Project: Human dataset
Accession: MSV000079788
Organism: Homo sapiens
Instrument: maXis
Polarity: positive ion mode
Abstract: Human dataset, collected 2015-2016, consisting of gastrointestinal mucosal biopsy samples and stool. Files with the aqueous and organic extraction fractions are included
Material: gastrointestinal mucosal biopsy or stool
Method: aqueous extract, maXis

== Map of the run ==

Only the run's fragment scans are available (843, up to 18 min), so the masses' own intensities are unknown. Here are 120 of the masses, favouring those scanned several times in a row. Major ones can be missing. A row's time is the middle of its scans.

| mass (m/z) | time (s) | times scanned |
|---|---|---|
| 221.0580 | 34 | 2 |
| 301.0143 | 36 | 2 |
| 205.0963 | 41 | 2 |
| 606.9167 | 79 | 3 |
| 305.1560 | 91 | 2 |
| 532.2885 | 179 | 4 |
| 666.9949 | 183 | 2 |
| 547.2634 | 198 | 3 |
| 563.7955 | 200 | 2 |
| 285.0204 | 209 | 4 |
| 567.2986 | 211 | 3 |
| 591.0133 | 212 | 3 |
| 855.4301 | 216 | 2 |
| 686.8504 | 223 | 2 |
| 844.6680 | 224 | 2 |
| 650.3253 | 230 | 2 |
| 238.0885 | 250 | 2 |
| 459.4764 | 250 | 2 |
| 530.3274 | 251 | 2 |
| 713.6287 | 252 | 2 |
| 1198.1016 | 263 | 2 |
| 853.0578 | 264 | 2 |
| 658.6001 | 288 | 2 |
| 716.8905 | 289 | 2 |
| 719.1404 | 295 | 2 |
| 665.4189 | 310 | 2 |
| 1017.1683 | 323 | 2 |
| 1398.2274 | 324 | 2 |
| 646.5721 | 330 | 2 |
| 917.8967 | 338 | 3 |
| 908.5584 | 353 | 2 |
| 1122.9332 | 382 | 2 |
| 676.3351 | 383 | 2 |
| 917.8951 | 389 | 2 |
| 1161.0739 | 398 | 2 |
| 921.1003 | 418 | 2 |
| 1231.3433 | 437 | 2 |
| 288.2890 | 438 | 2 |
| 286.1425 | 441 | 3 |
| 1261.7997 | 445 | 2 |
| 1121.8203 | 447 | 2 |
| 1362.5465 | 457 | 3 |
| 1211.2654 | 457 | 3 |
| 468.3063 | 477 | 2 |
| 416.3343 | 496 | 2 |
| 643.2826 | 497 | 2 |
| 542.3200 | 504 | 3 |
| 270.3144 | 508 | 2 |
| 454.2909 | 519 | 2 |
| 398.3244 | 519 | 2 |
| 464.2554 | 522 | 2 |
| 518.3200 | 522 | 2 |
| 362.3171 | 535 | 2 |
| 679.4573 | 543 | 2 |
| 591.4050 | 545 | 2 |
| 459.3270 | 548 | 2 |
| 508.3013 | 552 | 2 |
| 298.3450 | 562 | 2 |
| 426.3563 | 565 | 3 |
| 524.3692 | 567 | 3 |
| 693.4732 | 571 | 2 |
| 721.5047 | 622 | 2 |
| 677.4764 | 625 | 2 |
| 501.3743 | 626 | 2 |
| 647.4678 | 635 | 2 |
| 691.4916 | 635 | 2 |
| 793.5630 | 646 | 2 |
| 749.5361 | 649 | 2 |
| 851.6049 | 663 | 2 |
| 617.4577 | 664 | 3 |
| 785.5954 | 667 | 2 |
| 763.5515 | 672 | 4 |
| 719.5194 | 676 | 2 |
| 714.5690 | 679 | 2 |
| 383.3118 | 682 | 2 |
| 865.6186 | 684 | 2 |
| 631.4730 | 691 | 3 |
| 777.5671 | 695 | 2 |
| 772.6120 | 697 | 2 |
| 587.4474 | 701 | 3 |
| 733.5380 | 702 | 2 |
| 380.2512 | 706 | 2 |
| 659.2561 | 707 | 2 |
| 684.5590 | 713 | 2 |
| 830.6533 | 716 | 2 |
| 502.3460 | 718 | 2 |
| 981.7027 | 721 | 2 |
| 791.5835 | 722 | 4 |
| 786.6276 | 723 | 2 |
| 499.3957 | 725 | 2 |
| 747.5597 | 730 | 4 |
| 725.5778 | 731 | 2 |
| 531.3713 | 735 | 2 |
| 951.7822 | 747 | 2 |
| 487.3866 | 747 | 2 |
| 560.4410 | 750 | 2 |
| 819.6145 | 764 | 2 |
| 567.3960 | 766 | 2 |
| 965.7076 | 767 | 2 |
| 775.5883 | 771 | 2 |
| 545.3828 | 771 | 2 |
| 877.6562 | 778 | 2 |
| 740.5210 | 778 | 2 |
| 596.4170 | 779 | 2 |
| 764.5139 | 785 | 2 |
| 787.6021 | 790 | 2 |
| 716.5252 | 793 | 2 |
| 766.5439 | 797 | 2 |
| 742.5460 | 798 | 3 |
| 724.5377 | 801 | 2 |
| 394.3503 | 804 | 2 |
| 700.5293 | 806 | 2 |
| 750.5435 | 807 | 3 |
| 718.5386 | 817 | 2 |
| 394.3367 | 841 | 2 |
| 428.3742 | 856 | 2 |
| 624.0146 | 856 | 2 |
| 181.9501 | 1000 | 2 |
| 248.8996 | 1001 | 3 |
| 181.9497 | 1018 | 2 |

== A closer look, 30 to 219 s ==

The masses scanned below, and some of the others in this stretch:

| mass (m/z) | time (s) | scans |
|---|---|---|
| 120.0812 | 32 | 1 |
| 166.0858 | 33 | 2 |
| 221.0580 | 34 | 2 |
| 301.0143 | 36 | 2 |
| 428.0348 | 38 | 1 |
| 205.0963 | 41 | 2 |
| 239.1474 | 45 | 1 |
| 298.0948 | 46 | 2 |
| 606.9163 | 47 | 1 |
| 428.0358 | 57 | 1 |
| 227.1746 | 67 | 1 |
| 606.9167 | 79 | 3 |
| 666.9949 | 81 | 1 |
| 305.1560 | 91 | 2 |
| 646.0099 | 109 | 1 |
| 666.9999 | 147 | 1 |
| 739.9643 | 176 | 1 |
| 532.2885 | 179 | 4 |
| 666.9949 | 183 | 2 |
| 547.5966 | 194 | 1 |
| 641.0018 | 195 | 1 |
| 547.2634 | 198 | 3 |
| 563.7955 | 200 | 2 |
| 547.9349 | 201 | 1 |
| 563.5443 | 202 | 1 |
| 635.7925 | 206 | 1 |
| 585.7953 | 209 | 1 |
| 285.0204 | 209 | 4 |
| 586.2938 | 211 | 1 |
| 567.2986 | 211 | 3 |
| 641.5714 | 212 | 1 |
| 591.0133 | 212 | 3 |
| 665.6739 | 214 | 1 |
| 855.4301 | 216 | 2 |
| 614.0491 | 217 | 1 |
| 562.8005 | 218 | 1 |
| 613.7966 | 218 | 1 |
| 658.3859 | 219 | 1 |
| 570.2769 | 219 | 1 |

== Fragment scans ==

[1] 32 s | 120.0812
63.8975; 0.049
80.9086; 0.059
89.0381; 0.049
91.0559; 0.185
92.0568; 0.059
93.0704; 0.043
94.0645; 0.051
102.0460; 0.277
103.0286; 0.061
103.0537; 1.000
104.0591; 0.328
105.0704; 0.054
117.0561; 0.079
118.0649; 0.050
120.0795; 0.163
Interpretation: Ion formula C8H10N+; adduct and structure open. Estimated probability 1.00.
Peak assignments: 89.0381 C7H5+ loss of CH5N; 93.0704 C7H9+ loss of HCN; 94.0645 C6H8N+ loss of C2H2; 103.0537 C8H7+ loss of NH3; 120.0795 C8H10N+ precursor

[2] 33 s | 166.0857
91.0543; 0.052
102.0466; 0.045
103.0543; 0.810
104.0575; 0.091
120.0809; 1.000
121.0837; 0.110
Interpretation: Neutral formula C9H11NO2 ([M+H]+); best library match Phenylalanine, SMILES NC(Cc1ccccc1)C(=O)O.
Peak assignments: 91.0543 C7H7+ benzyl/tropylium; 103.0543 C8H7+ loss of CH5NO2; 120.0809 C8H10N+ phenylalanine immonium

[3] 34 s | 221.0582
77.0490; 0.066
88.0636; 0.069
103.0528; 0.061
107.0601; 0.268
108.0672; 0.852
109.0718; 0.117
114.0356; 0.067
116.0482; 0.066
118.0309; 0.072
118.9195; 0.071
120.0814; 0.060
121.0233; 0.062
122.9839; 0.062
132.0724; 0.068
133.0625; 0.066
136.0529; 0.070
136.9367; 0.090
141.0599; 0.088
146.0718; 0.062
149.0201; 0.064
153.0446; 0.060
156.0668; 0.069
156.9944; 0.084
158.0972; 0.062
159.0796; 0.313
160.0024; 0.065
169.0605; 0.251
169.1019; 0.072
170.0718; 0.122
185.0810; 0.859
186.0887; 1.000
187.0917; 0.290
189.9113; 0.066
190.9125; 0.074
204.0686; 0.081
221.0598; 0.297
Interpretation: Ion C10H10ClN4+, likely [M+H]+ of C10H9ClN4; structure open. Estimated probability 0.80.
Peak assignments: 103.0528 C8H7+; 107.0601 C6H7N2+; 116.0482 C8H6N+; 120.0814 C8H10N+; 146.0718 C8H8N3+ loss of C2H2ClN; 170.0718 C10H8N3+ loss of H2ClN; 185.0810 C10H9N4+ loss of HCl; 221.0598 C10H10ClN4+ precursor
Candidates for C10H9ClN4 [M+H]+, with the chance of each: Cc1cc2cc3n(c2nn1)N=C(Cl)CC3: 0.14; not listed: 0.86

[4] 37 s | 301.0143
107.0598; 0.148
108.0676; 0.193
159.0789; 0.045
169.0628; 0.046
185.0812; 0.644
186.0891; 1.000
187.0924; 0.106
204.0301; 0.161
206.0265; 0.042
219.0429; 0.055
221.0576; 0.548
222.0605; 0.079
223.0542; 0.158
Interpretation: Losses from the precursor: SO3 to 221.0576. Low-mass fragments fit 107.0598 C6H7N2+. Ranked ion formulas (unconfirmed): C10H10ClN4O3S+ 0.11. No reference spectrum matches.

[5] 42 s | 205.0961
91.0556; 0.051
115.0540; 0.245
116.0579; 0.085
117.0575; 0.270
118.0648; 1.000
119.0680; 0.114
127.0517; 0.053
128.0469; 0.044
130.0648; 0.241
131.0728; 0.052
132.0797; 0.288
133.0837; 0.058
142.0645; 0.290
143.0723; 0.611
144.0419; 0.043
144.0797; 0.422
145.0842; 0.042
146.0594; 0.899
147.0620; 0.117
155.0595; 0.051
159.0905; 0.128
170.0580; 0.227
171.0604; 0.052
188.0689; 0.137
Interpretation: Neutral formula C11H12N2O2 ([M+H]+); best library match Tryptophan, SMILES NC(Cc1c[nH]c2ccccc12)C(=O)O.
Peak assignments: 115.0540 C9H7+ loss of C2H6N2O2; 118.0648 C8H8N+ from *c1c[nH]c2ccccc12; 130.0648 C9H8N+ indolylmethyl (quinolinium); 132.0797 C9H10N+ from *Cc1c[nH]c2ccccc12; 142.0645 C10H8N+ loss of CH5NO2; 144.0797 C10H10N+ loss of CH3NO2; 146.0594 C9H8NO+ loss of C2H5NO; 159.0905 C10H11N2+ tryptophan immonium; 188.0689 C11H10NO2+ loss of NH3

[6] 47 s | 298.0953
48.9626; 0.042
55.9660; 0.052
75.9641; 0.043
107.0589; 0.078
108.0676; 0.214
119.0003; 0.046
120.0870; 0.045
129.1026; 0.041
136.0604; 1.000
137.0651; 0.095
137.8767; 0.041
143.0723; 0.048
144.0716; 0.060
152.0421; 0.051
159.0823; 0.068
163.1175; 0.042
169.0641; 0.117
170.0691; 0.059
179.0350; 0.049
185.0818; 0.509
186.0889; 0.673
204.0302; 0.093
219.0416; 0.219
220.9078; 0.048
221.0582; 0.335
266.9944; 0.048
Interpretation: Ion formula probably C11H16N5O3S+. This scan alone may not settle the call. Estimated probability 0.71.
Peak assignments: 107.0589 C6H7N2+; 136.0604 C5H6N5+; 185.0818 C10H9N4+

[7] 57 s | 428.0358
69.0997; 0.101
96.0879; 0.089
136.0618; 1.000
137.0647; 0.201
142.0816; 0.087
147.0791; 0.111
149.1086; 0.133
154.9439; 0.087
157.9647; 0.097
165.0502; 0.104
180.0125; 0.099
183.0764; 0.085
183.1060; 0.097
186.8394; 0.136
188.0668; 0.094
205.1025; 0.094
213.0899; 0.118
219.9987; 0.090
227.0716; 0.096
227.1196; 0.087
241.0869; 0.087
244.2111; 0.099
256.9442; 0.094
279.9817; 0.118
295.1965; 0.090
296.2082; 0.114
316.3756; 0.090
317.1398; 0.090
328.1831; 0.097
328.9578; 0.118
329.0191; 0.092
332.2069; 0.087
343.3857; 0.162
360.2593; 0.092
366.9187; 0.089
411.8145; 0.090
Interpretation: Ion formula probably C10H16N5O10P2+. Estimated probability 0.84.
Peak assignments: 165.0502 C4H9N2O5+; 328.9578 C6H7N2O10P2+ loss of C4H9N3
Candidates for C10H15N5O10P2 [M+H]+, with the chance of each: Adenosine 3',5'-diphosphate, Nc1ncnc2c1ncn2C1OC(COP(=O)(O)O)C(OP(=O)(O)O)C1O: 0.07; Adenosine 5'-diphosphate, Nc1ncnc2c1ncn2C1OC(COP(=O)(O)OP(=O)(O)O)C(O)C1O: 0.05; adenosine-2'-5'-diphosphate, Nc1ncnc2c1ncn2C1OC(COP(=O)(O)O)C(O)C1OP(=O)(O)O: 0.04; not listed: 0.84

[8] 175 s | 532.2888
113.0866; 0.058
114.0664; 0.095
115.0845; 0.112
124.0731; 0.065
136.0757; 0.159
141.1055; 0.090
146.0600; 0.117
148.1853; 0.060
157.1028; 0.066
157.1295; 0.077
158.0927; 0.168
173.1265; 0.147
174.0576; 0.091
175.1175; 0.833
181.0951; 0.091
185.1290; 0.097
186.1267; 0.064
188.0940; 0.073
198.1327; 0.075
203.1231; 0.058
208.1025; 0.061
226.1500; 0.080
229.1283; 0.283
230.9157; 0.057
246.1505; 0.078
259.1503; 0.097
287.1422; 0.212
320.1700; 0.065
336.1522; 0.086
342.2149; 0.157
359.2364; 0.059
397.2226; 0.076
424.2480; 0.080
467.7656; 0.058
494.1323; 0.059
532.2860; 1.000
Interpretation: No confident formula. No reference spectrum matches.

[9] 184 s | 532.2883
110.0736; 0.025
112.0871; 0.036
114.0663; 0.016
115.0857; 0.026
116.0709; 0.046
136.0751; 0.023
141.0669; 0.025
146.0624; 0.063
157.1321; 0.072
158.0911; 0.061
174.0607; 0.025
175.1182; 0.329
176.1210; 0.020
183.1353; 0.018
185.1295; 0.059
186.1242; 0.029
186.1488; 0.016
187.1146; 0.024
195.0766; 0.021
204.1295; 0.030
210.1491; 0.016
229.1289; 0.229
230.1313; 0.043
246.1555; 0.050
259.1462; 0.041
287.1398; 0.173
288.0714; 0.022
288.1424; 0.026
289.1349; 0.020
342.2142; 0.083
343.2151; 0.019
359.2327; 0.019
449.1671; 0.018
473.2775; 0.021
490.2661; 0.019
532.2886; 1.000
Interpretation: Ion formula probably C22H42N7O6S+. Estimated probability 0.66.
Peak assignments: 112.0871 C5H10N3+; 114.0663 C4H8N3O+; 115.0857 C5H11N2O+; 116.0709 C5H10NO2+; 136.0751 C8H10NO+; 146.0624 C6H12NOS+; 157.1321 C8H17N2O+; 158.0911 C6H12N3O2+; 175.1182 C6H15N4O2+; 183.1353 C7H15N6+; 186.1242 C8H16N3O2+; 186.1488 C10H20NO2+; 187.1146 C10H19OS+; 195.0766 C9H11N2O3+; 229.1289 C9H17N4O3+; 246.1555 C9H20N5O3+; 490.2661 C21H40N5O6S+ loss of CH2N2; 532.2886 C22H42N7O6S+ precursor

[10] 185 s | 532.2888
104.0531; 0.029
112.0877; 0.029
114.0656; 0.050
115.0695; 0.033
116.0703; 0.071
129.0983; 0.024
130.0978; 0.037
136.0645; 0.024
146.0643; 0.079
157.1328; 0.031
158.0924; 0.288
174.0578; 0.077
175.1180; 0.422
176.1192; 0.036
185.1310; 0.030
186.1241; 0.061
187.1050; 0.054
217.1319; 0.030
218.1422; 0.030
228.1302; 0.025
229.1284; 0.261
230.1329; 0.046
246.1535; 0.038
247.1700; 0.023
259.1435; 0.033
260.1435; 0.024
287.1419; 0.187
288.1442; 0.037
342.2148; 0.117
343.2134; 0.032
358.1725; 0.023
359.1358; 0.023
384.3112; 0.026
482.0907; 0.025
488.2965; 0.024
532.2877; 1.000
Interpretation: Ion formula probably C22H42N7O6S+. Estimated probability 0.66.
Peak assignments: 104.0531 C4H10NS+; 114.0656 C4H8N3O+; 116.0703 C5H10NO2+; 130.0978 C5H12N3O+; 146.0643 C6H12NOS+; 157.1328 C8H17N2O+; 158.0924 C6H12N3O2+; 174.0578 C7H12NO2S+; 175.1180 C6H15N4O2+; 185.1310 C14H17+; 186.1241 C8H16N3O2+; 217.1319 C13H17N2O+; 218.1422 C8H20N5S+; 228.1302 C5H18N5O5+; 229.1284 C9H17N4O3+; 259.1435 C15H19N2O2+; 359.1358 C14H23N4O5S+; 384.3112 C20H42N5S+; 488.2965 C21H42N7O4S+ loss of CO2; 532.2877 C22H42N7O6S+ precursor

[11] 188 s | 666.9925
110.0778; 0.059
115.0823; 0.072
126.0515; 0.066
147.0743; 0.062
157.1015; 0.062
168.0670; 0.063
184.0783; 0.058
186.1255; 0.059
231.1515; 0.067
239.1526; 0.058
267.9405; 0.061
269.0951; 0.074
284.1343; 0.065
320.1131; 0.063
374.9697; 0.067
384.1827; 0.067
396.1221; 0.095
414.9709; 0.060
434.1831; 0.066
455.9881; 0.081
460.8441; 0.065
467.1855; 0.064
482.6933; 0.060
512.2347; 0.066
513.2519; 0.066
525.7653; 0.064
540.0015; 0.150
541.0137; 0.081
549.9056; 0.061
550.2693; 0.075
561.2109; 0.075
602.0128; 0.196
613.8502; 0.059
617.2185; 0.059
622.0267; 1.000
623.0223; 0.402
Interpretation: Low-mass fragments fit 157.1015 C12H13+. No confident formula. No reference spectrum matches.

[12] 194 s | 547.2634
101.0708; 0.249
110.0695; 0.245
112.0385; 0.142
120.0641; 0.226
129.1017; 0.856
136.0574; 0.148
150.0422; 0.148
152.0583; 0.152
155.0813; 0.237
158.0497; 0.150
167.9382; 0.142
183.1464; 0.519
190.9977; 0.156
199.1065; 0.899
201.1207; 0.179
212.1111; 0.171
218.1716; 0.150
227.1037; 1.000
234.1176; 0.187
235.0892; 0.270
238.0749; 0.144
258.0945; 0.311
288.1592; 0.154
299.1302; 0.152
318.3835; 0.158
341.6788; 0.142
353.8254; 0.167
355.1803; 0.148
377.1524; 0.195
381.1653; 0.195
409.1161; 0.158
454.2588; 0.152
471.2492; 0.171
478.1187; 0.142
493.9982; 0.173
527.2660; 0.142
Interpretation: Low-mass fragments fit 120.0641 C4H10NO3+, 101.0708 C4H9N2O+. No confident formula. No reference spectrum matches.

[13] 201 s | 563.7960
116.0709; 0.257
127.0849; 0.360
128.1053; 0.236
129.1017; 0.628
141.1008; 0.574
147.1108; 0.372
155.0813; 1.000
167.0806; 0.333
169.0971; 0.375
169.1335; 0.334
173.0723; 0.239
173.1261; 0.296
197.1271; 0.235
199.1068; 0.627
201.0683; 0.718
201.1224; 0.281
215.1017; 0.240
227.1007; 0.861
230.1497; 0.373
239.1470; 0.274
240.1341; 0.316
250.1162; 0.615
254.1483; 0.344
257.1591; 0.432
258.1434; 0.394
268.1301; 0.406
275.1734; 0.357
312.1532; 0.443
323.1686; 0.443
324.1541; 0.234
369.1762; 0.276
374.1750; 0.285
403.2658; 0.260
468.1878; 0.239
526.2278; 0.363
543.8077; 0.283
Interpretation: Low-mass fragments fit 116.0709 C5H10NO2+. No confident formula. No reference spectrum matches.

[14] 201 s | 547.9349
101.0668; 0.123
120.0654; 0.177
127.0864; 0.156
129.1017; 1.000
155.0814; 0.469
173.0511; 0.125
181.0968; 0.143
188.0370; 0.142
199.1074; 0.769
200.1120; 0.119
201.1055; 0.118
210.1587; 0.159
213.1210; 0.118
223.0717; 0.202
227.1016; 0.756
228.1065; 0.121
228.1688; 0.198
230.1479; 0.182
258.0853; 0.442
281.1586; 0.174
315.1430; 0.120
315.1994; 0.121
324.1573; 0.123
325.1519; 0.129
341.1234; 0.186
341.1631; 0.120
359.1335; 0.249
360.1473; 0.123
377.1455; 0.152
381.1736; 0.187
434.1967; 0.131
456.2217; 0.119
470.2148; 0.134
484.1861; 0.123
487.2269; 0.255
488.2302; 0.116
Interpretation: Low-mass fragments fit 120.0654 C4H10NO3+. No confident formula. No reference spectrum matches.

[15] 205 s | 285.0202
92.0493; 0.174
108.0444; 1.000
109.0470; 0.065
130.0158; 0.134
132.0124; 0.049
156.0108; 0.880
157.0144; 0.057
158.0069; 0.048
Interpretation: Likely Sulfachloropyridazine, Nc1ccc(S(=O)(=O)Nc2ccc(Cl)nn2)cc1 (C10H9ClN4O2S, [M+H]+). Estimated probability 0.78. Likely class: Benzene and substituted derivatives.
Peak assignments: 92.0493 C6H6N+ from *c1ccc(N)cc1; 108.0444 C6H6NO+; 130.0158 C4H5ClN3+ from *Nc1ccc(Cl)nn1; 132.0124 C4H6NO2S+; 156.0108 C6H6NO2S+ from *S(=O)(=O)c1ccc(N)cc1
Candidates for C10H9ClN4O2S [M+H]+, with the chance of each: Sulfachloropyridazine, Nc1ccc(S(=O)(=O)Nc2ccc(Cl)nn2)cc1: 0.78; Sulfaclozine, Nc1ccc(S(=O)(=O)Nc2cncc(Cl)n2)cc1: 0.04; not listed: 0.18

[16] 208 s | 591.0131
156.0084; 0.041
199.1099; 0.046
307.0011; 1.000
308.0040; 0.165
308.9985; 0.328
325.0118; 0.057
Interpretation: Elutes with scan 15, and together they fit one molecule, C10H9ClN4O2S, as [M+H]+ there and [2M+Na]+ here. The ion is then C20H18Cl2N8NaO4S2+.

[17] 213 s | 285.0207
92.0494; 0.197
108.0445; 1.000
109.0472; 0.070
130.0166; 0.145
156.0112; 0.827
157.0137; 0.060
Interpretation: Likely Sulfachloropyridazine, Nc1ccc(S(=O)(=O)Nc2ccc(Cl)nn2)cc1 (C10H9ClN4O2S, [M+H]+). Estimated probability 0.78.
Peak assignments: 92.0494 C6H6N+ from *c1ccc(N)cc1; 108.0445 C6H6NO+; 130.0166 C4H5ClN3+ from *Nc1ccc(Cl)nn1; 156.0112 C6H6NO2S+ from *S(=O)(=O)c1ccc(N)cc1
Candidates for C10H9ClN4O2S [M+H]+, with the chance of each: Sulfachloropyridazine, Nc1ccc(S(=O)(=O)Nc2ccc(Cl)nn2)cc1: 0.78; Sulfaclozine, Nc1ccc(S(=O)(=O)Nc2cncc(Cl)n2)cc1: 0.04; not listed: 0.18

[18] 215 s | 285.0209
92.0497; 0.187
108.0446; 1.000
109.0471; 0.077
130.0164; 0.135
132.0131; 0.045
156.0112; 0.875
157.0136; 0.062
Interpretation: Likely Sulfachloropyridazine, Nc1ccc(S(=O)(=O)Nc2ccc(Cl)nn2)cc1 (C10H9ClN4O2S, [M+H]+). Estimated probability 0.78.
Peak assignments: 92.0497 C6H6N+ from *c1ccc(N)cc1; 108.0446 C6H6NO+; 130.0164 C4H5ClN3+ from *Nc1ccc(Cl)nn1; 156.0112 C6H6NO2S+ from *S(=O)(=O)c1ccc(N)cc1
Candidates for C10H9ClN4O2S [M+H]+, with the chance of each: Sulfachloropyridazine, Nc1ccc(S(=O)(=O)Nc2ccc(Cl)nn2)cc1: 0.78; Sulfaclozine, Nc1ccc(S(=O)(=O)Nc2cncc(Cl)n2)cc1: 0.04; not listed: 0.18

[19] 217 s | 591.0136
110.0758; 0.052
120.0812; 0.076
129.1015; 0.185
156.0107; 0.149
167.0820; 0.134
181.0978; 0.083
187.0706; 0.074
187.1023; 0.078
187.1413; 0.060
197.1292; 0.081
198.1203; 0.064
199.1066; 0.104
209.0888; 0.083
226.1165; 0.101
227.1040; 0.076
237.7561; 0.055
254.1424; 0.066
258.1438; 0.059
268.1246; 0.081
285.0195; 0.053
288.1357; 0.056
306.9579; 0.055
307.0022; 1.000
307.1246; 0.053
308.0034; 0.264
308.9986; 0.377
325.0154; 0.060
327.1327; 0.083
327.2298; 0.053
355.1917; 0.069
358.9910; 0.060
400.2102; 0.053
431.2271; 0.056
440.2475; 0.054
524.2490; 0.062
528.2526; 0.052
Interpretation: Elutes with scan 15, and the two masses fit one molecule, C10H9ClN4O2S, as [M+H]+ there and [2M+Na]+ here. The ion is then C20H18Cl2N8NaO4S2+.

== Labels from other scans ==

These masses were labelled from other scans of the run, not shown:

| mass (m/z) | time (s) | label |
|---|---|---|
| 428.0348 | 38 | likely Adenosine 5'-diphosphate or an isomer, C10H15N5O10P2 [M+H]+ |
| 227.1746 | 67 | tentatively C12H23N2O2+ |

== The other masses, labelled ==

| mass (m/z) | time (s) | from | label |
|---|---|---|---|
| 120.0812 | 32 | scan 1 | C8H10N+ |
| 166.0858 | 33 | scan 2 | putatively Phenylalanine, C9H11NO2 [M+H]+ |
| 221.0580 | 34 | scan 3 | probably C10H9ClN4 [M+H]+ |
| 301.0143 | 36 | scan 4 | unknown |
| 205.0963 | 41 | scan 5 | putatively Tryptophan, C11H12N2O2 [M+H]+ |
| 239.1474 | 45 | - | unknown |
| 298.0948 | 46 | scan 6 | tentatively C11H16N5O3S+ |
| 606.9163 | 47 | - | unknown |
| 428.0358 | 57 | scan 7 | tentatively C10H16N5O10P2+ |
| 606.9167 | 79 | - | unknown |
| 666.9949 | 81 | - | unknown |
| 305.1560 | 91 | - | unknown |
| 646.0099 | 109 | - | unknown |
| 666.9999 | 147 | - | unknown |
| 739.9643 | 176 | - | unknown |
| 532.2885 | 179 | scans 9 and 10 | tentatively C22H42N7O6S+ |
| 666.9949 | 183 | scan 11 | unknown |
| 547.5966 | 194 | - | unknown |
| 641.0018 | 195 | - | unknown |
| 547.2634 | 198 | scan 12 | unknown |
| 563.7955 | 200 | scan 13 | unknown |
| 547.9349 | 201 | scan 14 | unknown |
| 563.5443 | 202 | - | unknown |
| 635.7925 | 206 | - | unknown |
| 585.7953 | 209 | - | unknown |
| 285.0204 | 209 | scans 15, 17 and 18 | likely Sulfachloropyridazine, C10H9ClN4O2S [M+H]+, often an added standard |
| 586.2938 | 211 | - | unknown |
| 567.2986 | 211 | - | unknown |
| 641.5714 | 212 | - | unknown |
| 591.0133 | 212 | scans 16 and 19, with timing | probably [2M+Na]+ of the molecule that gives 285.0204 (likely Sulfachloropyridazine), often an added standard |
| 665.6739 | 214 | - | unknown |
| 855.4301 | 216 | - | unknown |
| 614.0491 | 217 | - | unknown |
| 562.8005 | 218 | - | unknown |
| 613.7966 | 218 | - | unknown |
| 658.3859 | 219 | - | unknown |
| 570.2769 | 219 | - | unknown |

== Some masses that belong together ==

- At 209 s, 2 masses probably come from one molecule, likely Sulfachloropyridazine (C10H9ClN4O2S), often an added standard: 285.0204 [M+H]+ and 591.0133 [2M+Na]+.